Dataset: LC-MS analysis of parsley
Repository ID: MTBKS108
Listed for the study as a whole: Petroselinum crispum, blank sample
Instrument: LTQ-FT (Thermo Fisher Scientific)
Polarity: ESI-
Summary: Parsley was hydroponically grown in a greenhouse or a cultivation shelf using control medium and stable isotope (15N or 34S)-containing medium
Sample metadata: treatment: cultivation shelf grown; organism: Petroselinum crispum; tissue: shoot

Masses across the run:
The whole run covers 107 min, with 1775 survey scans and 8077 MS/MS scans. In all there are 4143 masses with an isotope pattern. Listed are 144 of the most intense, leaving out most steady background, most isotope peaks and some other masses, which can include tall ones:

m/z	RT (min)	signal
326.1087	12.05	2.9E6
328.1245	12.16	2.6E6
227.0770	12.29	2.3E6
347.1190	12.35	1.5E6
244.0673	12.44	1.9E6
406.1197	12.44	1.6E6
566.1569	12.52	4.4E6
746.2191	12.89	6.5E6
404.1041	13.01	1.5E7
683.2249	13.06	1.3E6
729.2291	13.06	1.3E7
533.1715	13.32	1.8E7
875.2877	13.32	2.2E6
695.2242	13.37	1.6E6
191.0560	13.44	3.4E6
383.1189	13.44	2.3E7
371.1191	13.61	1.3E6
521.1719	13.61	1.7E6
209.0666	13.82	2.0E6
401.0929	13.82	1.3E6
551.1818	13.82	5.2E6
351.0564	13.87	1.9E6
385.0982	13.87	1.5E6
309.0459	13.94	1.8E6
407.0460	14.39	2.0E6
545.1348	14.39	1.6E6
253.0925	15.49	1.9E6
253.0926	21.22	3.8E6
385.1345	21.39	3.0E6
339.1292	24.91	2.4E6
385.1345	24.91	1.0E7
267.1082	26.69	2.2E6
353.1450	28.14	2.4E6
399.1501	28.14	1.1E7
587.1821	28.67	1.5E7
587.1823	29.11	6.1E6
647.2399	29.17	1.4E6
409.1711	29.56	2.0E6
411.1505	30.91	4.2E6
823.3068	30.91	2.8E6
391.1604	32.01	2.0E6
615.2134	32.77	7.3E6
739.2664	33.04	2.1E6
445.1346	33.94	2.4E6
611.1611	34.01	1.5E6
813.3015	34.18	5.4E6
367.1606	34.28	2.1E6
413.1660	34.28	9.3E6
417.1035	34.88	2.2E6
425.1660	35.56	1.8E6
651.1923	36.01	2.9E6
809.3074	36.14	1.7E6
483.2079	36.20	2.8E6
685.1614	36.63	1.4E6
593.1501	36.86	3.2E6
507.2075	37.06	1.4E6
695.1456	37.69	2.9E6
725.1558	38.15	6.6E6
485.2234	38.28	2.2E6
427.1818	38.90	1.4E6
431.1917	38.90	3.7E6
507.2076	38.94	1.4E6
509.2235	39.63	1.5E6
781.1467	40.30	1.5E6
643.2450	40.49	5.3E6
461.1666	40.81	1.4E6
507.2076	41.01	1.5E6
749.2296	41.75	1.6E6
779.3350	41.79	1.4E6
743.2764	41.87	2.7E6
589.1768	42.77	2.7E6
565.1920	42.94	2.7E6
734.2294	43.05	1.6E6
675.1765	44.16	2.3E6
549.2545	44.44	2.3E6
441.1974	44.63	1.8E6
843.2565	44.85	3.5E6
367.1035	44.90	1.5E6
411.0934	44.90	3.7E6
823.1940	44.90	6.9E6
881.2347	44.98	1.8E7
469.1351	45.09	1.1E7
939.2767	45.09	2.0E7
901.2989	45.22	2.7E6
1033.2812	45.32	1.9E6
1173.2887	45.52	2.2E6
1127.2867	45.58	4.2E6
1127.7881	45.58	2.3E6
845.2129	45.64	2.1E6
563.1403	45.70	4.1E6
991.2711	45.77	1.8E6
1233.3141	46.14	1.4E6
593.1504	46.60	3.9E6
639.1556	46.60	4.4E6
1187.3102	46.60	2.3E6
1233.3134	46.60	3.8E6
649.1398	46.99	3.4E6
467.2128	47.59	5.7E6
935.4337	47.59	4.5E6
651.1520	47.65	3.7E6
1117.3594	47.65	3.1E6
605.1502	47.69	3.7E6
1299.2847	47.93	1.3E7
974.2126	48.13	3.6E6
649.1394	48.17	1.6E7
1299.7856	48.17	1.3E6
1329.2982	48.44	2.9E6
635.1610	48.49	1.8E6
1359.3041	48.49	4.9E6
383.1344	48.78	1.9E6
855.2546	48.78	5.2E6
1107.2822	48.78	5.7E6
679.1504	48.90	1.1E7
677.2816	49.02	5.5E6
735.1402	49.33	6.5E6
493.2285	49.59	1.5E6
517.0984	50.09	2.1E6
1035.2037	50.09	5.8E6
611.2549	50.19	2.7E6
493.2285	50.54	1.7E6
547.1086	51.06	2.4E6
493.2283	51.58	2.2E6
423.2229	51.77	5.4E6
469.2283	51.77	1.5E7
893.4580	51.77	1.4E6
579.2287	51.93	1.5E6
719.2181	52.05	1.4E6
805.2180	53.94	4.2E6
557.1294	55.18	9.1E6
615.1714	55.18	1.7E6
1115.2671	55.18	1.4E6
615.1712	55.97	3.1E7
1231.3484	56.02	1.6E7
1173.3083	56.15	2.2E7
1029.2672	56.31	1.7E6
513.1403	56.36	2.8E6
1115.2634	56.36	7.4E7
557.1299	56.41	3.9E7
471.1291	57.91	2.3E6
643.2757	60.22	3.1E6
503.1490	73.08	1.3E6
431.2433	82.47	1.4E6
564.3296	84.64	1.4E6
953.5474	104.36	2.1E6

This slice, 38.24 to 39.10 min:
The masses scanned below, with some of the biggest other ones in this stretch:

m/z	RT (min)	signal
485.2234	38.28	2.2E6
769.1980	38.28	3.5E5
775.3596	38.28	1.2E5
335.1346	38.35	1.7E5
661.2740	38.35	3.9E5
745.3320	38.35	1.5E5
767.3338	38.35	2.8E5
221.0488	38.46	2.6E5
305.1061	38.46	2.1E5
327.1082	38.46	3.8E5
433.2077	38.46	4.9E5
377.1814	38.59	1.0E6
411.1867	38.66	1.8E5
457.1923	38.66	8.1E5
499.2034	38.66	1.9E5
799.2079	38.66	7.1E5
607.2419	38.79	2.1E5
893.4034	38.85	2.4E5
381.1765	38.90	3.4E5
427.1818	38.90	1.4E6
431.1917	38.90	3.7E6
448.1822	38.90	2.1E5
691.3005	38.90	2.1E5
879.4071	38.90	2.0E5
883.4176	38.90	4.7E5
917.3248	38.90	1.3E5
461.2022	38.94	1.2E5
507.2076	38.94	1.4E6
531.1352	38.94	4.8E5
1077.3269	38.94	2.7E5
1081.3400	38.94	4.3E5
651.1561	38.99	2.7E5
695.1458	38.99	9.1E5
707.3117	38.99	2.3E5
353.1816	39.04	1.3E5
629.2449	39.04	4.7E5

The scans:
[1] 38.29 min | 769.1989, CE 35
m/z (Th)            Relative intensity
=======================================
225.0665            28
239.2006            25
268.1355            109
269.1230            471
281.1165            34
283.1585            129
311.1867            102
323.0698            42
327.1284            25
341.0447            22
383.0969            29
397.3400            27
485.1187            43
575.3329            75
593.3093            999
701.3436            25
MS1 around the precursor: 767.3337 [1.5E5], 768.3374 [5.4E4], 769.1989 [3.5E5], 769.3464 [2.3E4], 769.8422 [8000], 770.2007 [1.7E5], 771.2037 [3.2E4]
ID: Tentative composition C37H37O18-. A better scan would help confirm this. Some main peaks are unassigned, so the spectrum may be mixed.

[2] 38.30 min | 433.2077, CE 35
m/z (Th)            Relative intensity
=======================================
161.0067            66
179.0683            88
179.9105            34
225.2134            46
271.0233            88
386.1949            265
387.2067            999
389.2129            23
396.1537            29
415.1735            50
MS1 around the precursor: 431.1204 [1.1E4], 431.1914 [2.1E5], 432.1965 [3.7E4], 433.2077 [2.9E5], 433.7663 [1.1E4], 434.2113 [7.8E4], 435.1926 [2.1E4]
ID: Tentative composition C20H33O10-. A better scan would help confirm this.

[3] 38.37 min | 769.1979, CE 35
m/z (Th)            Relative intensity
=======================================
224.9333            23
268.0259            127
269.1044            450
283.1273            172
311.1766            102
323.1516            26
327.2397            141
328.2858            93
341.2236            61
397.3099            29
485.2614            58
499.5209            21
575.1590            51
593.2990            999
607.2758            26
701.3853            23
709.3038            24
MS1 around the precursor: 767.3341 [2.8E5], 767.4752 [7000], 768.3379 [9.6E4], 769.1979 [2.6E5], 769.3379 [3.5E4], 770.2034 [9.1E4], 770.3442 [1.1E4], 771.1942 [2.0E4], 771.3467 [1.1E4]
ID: Tentative composition C37H37O18-. A better scan would help confirm this. Some main peaks are unassigned, so the spectrum may be mixed.

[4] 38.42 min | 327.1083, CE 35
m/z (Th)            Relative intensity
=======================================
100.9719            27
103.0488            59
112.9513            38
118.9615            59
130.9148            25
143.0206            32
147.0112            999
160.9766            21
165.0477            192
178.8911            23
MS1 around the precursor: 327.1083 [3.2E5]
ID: Composition C15H19O8-; not identified further. A better scan would help confirm this. Some main peaks are unassigned, so the spectrum may be mixed.

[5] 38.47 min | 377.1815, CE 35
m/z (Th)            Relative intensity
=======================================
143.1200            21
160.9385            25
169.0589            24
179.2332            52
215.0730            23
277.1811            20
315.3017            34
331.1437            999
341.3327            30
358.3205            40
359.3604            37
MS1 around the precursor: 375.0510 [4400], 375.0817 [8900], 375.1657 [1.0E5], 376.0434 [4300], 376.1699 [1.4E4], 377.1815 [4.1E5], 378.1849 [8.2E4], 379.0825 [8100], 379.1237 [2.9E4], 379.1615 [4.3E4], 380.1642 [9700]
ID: Tentative composition C17H29O9-. A better scan would help confirm this. Some main peaks are unassigned, so the spectrum may be mixed.

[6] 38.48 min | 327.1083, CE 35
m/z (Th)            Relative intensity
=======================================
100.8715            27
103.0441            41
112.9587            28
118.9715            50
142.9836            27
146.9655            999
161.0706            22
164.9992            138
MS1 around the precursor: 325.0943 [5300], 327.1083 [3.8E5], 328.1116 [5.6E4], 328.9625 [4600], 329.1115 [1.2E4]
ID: Composition C15H19O8-; not identified further. A better scan would help confirm this. Some main peaks are unassigned, so the spectrum may be mixed.

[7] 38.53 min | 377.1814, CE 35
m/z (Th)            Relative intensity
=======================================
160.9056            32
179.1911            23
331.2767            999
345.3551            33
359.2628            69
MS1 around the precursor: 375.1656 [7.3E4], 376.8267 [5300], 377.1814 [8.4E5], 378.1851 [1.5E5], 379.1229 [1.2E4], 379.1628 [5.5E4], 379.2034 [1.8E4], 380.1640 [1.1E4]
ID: Tentative composition C17H29O9-. A better scan would help confirm this. Some main peaks are unassigned, so the spectrum may be mixed.

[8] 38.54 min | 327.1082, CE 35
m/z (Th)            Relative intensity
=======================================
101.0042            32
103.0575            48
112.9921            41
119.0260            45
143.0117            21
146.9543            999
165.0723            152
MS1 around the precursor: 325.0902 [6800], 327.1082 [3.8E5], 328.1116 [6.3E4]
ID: Composition C15H19O8-; not identified further. A better scan would help confirm this. Some main peaks are unassigned, so the spectrum may be mixed.

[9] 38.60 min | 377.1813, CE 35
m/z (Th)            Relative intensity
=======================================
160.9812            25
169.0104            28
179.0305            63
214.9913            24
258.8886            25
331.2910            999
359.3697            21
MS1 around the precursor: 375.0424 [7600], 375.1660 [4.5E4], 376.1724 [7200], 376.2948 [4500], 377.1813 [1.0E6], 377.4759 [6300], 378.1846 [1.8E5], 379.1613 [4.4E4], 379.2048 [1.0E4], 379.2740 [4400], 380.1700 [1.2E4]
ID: Tentative composition C17H29O9-. A better scan would help confirm this. Some main peaks are unassigned, so the spectrum may be mixed.

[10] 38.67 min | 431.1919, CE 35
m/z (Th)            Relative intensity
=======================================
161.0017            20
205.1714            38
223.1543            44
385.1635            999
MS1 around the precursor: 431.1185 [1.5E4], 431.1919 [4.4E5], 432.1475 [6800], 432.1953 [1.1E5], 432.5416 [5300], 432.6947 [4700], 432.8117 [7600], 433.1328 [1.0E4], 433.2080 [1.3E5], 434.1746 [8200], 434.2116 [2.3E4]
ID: Tentative composition C20H31O10-. A better scan would help confirm this. Some main peaks are unassigned, so the spectrum may be mixed.

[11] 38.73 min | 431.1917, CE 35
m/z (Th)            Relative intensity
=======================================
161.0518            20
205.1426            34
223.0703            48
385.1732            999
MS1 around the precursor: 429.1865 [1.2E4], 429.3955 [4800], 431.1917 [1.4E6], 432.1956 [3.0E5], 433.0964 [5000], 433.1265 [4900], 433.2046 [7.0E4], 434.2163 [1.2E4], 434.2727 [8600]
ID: Composition C20H31O10-; not identified further. A better scan would help confirm this. Some main peaks are unassigned, so the spectrum may be mixed.

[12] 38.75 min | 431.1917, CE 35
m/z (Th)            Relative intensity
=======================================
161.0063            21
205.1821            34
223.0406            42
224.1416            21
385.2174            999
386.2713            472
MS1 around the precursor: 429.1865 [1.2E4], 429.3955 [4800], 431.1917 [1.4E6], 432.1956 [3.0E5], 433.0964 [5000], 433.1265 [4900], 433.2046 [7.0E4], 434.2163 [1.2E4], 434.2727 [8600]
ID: Composition C20H31O10-; not identified further. A better scan would help confirm this. Some main peaks are unassigned, so the spectrum may be mixed.

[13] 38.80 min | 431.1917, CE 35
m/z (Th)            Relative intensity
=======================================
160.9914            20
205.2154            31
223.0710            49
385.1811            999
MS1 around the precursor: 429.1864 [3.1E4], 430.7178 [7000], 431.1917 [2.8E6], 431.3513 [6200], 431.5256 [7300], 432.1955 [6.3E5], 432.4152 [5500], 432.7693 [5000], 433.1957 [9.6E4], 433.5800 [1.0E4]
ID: Tentative composition C20H31O10-. A better scan would help confirm this.

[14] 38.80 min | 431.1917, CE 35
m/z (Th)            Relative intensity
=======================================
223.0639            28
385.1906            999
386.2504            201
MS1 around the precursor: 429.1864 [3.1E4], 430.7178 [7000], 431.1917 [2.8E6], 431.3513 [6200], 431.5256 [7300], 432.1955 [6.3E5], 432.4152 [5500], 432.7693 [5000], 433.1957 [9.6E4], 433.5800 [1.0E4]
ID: Tentative composition C20H31O10-. A better scan would help confirm this.

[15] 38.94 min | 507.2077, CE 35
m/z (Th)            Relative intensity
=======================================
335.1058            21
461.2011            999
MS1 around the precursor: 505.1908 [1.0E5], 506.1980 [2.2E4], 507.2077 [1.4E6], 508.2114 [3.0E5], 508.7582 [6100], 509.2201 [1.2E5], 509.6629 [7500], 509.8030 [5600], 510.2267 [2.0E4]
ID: Tentative composition C22H35O13-.
Peak formulas, by exact mass:
461.2011 C21H33O11- loss of CH2O2

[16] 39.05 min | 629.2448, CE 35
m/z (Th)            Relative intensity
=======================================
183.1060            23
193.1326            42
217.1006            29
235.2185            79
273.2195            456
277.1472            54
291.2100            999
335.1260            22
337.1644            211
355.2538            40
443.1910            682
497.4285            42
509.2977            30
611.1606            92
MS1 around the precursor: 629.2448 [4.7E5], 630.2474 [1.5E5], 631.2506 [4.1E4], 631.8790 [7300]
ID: Tentative composition C29H41O15-. A better scan would help confirm this.

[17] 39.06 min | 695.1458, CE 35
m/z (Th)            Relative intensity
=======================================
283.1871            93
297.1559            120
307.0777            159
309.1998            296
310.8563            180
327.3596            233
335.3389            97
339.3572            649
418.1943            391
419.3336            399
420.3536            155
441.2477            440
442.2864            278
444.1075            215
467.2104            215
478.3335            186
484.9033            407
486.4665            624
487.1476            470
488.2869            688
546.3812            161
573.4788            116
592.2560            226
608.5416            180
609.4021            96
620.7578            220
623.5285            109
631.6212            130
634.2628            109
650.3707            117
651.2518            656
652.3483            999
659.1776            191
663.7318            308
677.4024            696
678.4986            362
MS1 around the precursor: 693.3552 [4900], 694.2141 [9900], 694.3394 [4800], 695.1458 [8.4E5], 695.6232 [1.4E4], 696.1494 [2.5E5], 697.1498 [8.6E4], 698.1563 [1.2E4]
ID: Tentative composition C30H31O19-. A better scan would help confirm this. Some main peaks are unassigned, so the spectrum may be mixed.

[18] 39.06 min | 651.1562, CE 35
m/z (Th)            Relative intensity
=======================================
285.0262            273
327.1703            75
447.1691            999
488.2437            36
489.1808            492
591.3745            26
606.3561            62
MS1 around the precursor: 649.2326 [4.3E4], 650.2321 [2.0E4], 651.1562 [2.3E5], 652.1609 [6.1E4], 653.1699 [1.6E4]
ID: Composition C29H31O17-; not identified further. A better scan would help confirm this.

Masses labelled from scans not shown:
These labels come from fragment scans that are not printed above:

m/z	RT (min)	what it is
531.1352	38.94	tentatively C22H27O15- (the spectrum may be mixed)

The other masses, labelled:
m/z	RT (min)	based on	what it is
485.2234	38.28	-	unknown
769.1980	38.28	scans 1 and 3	tentatively C37H37O18- (the spectrum may be mixed)
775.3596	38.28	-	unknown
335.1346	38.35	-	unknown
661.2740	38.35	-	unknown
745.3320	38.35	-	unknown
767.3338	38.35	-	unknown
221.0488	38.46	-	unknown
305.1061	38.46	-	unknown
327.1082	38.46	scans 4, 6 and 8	probably C15H19O8- (the spectrum may be mixed)
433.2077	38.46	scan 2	tentatively C20H33O10-
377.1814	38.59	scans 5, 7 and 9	tentatively C17H29O9- (the spectrum may be mixed)
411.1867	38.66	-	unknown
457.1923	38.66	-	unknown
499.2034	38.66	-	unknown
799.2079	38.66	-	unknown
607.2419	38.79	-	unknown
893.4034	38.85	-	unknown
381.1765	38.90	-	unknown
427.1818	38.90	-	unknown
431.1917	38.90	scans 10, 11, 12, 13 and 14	tentatively C20H31O10- (the spectrum may be mixed)
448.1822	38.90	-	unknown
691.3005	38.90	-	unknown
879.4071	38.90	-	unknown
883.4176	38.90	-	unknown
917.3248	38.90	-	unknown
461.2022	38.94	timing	probably an in-source fragment of the molecule that gives 507.2076 (tentatively C22H35O13-)
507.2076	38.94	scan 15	tentatively C22H35O13-
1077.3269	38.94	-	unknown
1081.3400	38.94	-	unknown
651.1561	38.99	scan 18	probably C29H31O17-
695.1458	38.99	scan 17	tentatively C30H31O19- (the spectrum may be mixed)
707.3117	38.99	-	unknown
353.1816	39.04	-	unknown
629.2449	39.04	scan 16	tentatively C29H41O15-